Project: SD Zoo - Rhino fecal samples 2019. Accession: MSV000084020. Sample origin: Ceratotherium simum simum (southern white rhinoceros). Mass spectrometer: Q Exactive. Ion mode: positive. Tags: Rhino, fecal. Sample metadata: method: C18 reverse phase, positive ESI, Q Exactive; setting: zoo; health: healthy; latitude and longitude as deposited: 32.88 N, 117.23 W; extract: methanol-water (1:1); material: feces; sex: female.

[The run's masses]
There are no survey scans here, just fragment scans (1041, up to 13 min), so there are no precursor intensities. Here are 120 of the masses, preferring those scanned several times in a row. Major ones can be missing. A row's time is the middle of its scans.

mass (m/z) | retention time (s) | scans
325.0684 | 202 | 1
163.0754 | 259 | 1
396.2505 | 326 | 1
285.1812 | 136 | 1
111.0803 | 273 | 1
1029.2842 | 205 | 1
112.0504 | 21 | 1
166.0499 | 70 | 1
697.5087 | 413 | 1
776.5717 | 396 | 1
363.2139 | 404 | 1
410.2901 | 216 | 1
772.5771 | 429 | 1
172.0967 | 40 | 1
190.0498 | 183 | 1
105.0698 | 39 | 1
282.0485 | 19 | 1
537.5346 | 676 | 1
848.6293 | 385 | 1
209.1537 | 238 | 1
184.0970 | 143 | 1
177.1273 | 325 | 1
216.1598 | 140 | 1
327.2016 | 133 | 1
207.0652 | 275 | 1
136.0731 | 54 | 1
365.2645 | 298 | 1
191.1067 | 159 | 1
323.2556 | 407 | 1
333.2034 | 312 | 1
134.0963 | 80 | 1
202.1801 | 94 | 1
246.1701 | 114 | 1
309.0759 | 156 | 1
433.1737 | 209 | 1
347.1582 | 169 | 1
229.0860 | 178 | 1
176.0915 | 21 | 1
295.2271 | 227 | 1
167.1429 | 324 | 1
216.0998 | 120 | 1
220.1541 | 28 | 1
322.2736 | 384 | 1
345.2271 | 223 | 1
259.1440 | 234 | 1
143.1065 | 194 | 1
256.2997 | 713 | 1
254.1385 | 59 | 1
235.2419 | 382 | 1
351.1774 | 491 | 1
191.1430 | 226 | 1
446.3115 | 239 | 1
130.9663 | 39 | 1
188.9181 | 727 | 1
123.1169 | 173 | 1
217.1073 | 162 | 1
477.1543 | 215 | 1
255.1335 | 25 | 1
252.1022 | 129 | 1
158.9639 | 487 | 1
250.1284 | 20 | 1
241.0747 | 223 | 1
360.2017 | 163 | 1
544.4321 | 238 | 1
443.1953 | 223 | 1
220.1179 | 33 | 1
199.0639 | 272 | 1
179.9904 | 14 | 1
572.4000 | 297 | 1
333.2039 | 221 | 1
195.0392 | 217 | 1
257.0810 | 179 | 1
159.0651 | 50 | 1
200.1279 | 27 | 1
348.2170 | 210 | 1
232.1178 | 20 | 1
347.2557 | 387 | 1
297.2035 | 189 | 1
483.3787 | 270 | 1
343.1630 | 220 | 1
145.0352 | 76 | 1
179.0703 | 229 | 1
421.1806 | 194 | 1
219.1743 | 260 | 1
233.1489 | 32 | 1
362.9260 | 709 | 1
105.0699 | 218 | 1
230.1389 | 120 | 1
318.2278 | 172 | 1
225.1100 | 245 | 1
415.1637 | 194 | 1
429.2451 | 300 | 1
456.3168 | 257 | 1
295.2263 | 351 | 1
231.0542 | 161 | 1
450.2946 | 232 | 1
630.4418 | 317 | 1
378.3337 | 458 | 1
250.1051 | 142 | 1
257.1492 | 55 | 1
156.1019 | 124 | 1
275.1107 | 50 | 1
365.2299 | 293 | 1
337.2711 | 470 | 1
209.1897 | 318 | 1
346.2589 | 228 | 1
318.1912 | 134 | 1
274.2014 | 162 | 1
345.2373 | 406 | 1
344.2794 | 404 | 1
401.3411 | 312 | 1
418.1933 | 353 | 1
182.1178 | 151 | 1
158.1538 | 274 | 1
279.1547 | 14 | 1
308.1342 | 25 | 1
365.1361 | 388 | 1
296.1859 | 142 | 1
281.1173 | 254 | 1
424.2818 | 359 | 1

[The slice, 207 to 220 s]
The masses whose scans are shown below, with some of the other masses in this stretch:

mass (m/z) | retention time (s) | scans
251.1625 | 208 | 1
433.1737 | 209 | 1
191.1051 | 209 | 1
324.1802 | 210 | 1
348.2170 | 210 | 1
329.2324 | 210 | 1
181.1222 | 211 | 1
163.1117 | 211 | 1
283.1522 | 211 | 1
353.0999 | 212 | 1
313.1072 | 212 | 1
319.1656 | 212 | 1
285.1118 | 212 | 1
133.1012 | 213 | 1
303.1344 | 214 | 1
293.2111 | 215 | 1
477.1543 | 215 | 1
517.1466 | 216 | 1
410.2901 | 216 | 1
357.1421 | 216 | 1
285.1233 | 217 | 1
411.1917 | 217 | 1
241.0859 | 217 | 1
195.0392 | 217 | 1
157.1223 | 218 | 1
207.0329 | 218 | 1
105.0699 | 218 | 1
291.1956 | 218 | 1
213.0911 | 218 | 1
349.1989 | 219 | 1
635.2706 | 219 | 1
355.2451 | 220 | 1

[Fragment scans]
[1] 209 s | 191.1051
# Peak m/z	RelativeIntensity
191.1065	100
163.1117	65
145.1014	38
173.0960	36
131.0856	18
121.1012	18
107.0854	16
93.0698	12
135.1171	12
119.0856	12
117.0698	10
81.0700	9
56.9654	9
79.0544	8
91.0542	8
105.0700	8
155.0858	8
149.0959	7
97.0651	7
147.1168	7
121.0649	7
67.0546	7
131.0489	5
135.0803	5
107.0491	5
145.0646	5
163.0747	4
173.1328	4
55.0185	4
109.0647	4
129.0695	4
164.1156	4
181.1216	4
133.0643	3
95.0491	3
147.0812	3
Fragments with one fitting formula: 163.1117 C11H15O+, 149.0959 C10H13O+, 147.1168 C11H15+, 145.1014 C11H13+, 135.1171 C10H15+, 135.0803 C9H11O+, 131.0856 C10H11+, 129.0695 C10H9+, 121.1012 C9H13+, 121.0649 C8H9O+, 119.0856 C9H11+, 117.0698 C9H9+, 109.0647 C7H9O+, 107.0854 C8H11+, 107.0491 C7H7O+, 105.0700 C8H9+, 97.0651 C6H9O+, 93.0698 C7H9+, 91.0542 C7H7+, 81.0700 C6H9+, 79.0544 C6H7+, 67.0546 C5H7+, 55.0185 C3H3O+. No formula scored well. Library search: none.

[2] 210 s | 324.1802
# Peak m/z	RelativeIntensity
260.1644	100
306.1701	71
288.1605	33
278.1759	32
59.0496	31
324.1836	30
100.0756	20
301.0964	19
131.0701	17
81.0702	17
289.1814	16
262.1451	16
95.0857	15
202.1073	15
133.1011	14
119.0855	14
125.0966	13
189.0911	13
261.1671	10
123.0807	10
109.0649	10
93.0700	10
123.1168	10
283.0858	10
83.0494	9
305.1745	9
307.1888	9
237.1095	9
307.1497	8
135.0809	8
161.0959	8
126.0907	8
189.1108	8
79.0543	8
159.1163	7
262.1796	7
Ion C17H26NO5+, likely [M+H]+ of C17H25NO5; structure open.
Peak assignments: 324.1836 = C17H26NO5+ (precursor) | 306.1701 = C17H24NO4+ loss of H2O | 288.1605 = C17H22NO3+ loss of 2 H2O | 278.1759 = C16H24NO3+ loss of CH2O2 | 262.1796 = C16H24NO2+ loss of CH2O3 | 260.1644 = C16H22NO2+ loss of CH2O2 + H2O | 202.1073 = C9H16NO4+ | 189.0911 = C12H13O2+ | 161.0959 = C11H13O+ | 159.1163 = C12H15+ | 135.0809 = C9H11O+ | 133.1011 = C10H13+ | 131.0701 = C6H11O3+ | 126.0907 = C7H12NO+ | 125.0966 = C8H13O+ | 123.1168 = C9H15+ | 123.0807 = C8H11O+ | 119.0855 = C9H11+ | 109.0649 = C7H9O+ | 100.0756 = C5H10NO+ | 95.0857 = C7H11+ | 93.0700 = C7H9+ | 83.0494 = C5H7O+ | 81.0702 = C6H9+ | 79.0543 = C6H7+ | 59.0496 = C3H7O+
Chance of each structure for C17H25NO5 [M+H]+: CCC1C(=O)CCCCN2CCC3(OC(=O)C(C)C3C1O)C2=O, p=0.21 | CCC(O)CC1C(=O)NC2(C(O)C3C=CCCC3)C(=O)OC12C, p=0.06 | CCCCCC=CC=CC=CC(=O)C1(O)C(=O)NC(CO)C1O, p=0.03 | other, p=0.70

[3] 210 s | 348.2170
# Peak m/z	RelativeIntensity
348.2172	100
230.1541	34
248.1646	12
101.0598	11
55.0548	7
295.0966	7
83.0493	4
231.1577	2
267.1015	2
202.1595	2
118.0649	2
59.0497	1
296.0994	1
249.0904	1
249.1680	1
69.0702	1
Tentative composition C20H30NO4+.
Peak assignments: 348.2172 = C20H30NO4+ (precursor) | 248.1646 = C15H22NO2+ | 230.1541 = C15H20NO+ | 202.1595 = C14H20N+ | 118.0649 = C8H8N+ | 101.0598 = C5H9O2+ | 83.0493 = C5H7O+ | 55.0548 = C4H7+

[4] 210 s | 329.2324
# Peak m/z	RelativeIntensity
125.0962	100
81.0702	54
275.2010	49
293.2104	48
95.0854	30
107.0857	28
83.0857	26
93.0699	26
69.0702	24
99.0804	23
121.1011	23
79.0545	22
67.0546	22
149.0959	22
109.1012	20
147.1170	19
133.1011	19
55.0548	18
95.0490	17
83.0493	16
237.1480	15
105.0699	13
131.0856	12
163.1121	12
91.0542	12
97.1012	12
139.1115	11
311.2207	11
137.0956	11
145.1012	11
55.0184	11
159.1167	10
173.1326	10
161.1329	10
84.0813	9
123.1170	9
Ion formula C18H33O5+; adduct and structure open.
Peak assignments: 311.2207 = C18H31O4+ loss of H2O | 293.2104 = C18H29O3+ loss of 2 H2O | 275.2010 = C18H27O2+ loss of 3 H2O | 173.1326 = C13H17+ | 163.1121 = C11H15O+ | 161.1329 = C12H17+ | 159.1167 = C12H15+ | 149.0959 = C10H13O+ | 147.1170 = C11H15+ | 145.1012 = C11H13+ | 139.1115 = C9H15O+ | 137.0956 = C9H13O+ | 133.1011 = C10H13+ | 131.0856 = C10H11+ | 125.0962 = C8H13O+ | 123.1170 = C9H15+ | 121.1011 = C9H13+ | 109.1012 = C8H13+ | 107.0857 = C8H11+ | 105.0699 = C8H9+ | 99.0804 = C6H11O+ | 97.1012 = C7H13+ | 95.0854 = C7H11+ | 95.0490 = C6H7O+ | 93.0699 = C7H9+ | 91.0542 = C7H7+ | 83.0857 = C6H11+ | 83.0493 = C5H7O+ | 81.0702 = C6H9+ | 79.0545 = C6H7+ | 69.0702 = C5H9+ | 67.0546 = C5H7+ | 55.0548 = C4H7+ | 55.0184 = C3H3O+

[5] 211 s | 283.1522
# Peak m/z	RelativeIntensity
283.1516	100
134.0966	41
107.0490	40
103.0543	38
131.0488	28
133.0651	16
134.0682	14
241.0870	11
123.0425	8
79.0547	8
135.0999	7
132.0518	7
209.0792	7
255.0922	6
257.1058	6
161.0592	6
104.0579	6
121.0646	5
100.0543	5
Fragments with one fitting formula: 134.0966 C9H12N+, 121.0646 C8H9O+, 107.0490 C7H7O+, 103.0543 C8H7+, 79.0547 C6H7+. No formula scored well. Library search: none.

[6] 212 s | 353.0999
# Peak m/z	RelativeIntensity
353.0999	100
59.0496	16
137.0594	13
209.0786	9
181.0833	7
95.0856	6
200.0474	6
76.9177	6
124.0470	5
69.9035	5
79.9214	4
Tentative composition C18H18NaO6+.
Peak assignments: 353.0999 = C18H18NaO6+ (precursor) | 200.0474 = C12H8O3+• | 137.0594 = C8H9O2+ | 95.0856 = C7H11+ | 59.0496 = C3H7O+

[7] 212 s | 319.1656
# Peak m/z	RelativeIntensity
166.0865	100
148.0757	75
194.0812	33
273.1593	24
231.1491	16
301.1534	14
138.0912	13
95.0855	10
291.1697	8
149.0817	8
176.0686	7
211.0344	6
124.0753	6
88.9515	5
Ion C17H23N2O4+, likely [M+H]+ of C17H22N2O4; structure open.
Peak assignments: 291.1697 = C16H23N2O3+ loss of CO | 273.1593 = C16H21N2O2+ loss of CH2O2 | 231.1491 = C14H19N2O+ loss of C3H4O3 | 194.0812 = C10H12NO3+ | 166.0865 = C9H12NO2+ | 148.0757 = C9H10NO+ | 138.0912 = C8H12NO+ | 124.0753 = C7H10NO+ | 95.0855 = C7H11+

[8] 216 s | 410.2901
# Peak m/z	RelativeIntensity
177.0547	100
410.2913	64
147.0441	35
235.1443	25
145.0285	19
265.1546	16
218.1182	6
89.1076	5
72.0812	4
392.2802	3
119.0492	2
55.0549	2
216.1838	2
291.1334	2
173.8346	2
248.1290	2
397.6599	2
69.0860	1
Tentative composition C23H40NO5+. This scan alone may not settle the call.
Peak assignments: 410.2913 = C23H40NO5+ (precursor) | 218.1182 = C13H16NO2+ | 177.0547 = C10H9O3+ | 147.0441 = C9H7O2+ | 145.0285 = C9H5O2+ | 72.0812 = C4H10N+

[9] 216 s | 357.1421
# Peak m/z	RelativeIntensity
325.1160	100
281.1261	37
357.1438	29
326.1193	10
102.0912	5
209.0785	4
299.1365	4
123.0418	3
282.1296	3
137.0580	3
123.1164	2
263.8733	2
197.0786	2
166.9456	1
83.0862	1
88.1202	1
Ion C17H22N2NaO5+, likely [M+Na]+ of C17H22N2O5; structure open. Class: Carboxylic acids and derivatives.
Peak assignments: 357.1438 = C17H22N2NaO5+ (precursor) | 325.1160 = C16H18N2NaO4+ loss of CH4O | 281.1261 = C15H18N2NaO2+ loss of C2H4O3 | 102.0912 = C5H12NO+

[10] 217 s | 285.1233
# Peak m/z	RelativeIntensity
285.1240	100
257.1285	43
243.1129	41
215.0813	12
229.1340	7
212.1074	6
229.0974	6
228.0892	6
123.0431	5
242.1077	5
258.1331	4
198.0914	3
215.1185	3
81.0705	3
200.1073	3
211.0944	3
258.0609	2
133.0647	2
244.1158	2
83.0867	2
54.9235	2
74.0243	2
Ion formula C16H17N2O3+; adduct and structure open.
Peak assignments: 285.1240 = C16H17N2O3+ (precursor) | 257.1285 = C15H17N2O2+ loss of CO | 243.1129 = C14H15N2O2+ loss of C2H2O | 229.1340 = C14H17N2O+ loss of C2O2 | 229.0974 = C13H13N2O2+ loss of C3H4O | 228.0892 = C13H12N2O2+• | 215.1185 = C13H15N2O+ loss of C3H2O2 | 215.0813 = C12H11N2O2+ loss of C4H6O | 212.1074 = C14H14NO+ loss of C2H3NO2 | 200.1073 = C13H14NO+ loss of C3H3NO2 | 198.0914 = C13H12NO+ loss of C3H5NO2 | 133.0647 = C9H9O+ | 123.0431 = C7H7O2+ | 81.0705 = C6H9+ | 74.0243 = C2H4NO2+
Chance of each structure for C16H16N2O3 [M+H]+: CCCc1cc(=O)[nH]c2c1C(=O)C1=C(NC=CC1C)C2=O, p=0.06 | CCC1=C(C)C(=O)n2c1cc1c(C)c(C=O)c(C)n1c2=O, p=0.04 | other, p=0.90

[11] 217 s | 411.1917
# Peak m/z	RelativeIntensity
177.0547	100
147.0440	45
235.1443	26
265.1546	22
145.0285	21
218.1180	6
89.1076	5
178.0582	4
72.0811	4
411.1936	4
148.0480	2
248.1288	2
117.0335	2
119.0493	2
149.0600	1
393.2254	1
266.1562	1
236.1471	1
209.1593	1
Likely COc1cc(C=CC(=O)NCCCCNC(=O)C=Cc2ccc(O)cc2)ccc1O (C23H26N2O5, [M+H]+). Class: Cinnamic acids and derivatives.
Peak assignments: 411.1936 = C23H27N2O5+ (precursor) | 265.1546 = C14H21N2O3+ | 235.1443 = C13H19N2O2+ | 218.1180 = C13H16NO2+ | 177.0547 = C10H9O3+ feruloyl acylium | 147.0440 = C9H7O2+ coumaroyl acylium | 145.0285 = C9H5O2+ | 89.1076 = C4H13N2+ | 72.0811 = C4H10N+
Chance of each structure for C23H26N2O5 [M+H]+: COc1cc(C=CC(=O)NCCCCNC(=O)C=Cc2ccc(O)cc2)ccc1O, p=0.71 | Coumaroyl feruloylputrescine, COc1cc(C=CC(=O)N(CCCCN)C(=O)C=Cc2ccc(O)cc2)ccc1O, p=0.04 | other, p=0.25

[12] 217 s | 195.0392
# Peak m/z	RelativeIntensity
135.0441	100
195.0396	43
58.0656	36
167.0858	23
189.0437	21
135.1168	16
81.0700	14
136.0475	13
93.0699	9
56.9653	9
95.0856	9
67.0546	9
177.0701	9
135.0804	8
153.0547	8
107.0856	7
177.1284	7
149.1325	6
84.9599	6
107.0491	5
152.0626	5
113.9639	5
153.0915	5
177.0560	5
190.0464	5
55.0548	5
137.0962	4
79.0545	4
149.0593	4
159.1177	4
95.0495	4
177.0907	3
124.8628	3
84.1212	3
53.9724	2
No formula scored well. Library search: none.

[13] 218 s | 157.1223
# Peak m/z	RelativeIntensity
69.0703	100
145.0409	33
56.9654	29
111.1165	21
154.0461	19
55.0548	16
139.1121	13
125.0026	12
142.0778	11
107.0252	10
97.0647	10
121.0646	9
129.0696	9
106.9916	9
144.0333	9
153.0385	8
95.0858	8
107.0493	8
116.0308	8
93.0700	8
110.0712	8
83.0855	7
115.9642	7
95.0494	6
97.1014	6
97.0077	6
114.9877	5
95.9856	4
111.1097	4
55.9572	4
Ion C9H17O2+, likely [M+H]+ of C9H16O2; structure open.
Peak assignments: 139.1121 = C9H15O+ loss of H2O | 111.1165 = C8H15+ loss of CH2O2 | 97.1014 = C7H13+ loss of C2H4O2 | 97.0647 = C6H9O+ loss of C3H8O | 95.0858 = C7H11+ loss of C2H6O2 | 95.0494 = C6H7O+ | 93.0700 = C7H9+ | 83.0855 = C6H11+ loss of C3H6O2 | 69.0703 = C5H9+ loss of C4H8O2 | 55.0548 = C4H7+

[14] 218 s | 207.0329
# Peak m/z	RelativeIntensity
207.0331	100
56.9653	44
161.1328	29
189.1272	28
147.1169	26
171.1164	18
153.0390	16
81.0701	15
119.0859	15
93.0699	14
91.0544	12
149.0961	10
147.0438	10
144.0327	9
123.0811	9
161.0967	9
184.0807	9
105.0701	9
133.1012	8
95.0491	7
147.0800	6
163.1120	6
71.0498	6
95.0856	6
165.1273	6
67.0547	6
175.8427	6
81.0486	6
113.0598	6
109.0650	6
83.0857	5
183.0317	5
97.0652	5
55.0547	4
Fragments with one fitting formula: 113.0598 C6H9O2+, 109.0650 C7H9O+, 97.0652 C6H9O+, 95.0491 C6H7O+, 91.0544 C7H7+, 83.0857 C6H11+, 81.0701 C6H9+, 67.0547 C5H7+, 55.0547 C4H7+. No formula scored well. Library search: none.

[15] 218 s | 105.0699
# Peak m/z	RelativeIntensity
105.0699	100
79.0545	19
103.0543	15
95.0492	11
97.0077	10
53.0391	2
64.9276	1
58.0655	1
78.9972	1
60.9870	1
Ion formula C8H9+; adduct and structure open. This scan alone may not settle the call.

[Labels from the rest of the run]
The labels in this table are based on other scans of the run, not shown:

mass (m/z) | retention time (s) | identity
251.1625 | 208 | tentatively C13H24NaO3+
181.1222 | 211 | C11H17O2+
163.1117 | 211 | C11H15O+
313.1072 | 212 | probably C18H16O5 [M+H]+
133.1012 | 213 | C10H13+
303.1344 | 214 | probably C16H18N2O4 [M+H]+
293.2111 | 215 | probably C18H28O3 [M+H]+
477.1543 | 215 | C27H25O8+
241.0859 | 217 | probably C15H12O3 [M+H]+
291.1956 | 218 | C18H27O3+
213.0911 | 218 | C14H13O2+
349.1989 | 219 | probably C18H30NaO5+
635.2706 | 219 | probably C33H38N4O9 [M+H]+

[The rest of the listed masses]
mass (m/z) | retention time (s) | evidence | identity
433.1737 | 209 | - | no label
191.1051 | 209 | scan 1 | no label
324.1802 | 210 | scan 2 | probably C17H25NO5 [M+H]+
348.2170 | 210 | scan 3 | tentatively C20H30NO4+
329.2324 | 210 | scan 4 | C18H33O5+
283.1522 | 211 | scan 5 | no label
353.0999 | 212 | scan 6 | tentatively C18H18NaO6+
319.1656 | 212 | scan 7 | probably C17H22N2O4 [M+H]+
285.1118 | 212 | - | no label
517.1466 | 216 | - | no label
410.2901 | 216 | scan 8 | tentatively C23H40NO5+
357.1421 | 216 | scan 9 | probably C17H22N2O5 [M+Na]+
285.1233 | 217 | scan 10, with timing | probably [M+H-H2O]+ of the molecule that gives 303.1344 (C16H18N2O4)
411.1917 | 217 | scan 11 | likely COc1cc(C=CC(=O)NCCCCNC(=O)C=Cc2ccc(O)cc2)ccc1O, C23H26N2O5 [M+H]+
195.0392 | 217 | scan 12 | no label
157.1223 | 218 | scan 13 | probably C9H16O2 [M+H]+
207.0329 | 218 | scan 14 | no label
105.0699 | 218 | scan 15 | probably C8H9+
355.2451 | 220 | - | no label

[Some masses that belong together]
- At 214 s, 2 masses probably come from one molecule, C16H18N2O4: 303.1344 [M+H]+ and 285.1233 [M+H-H2O]+.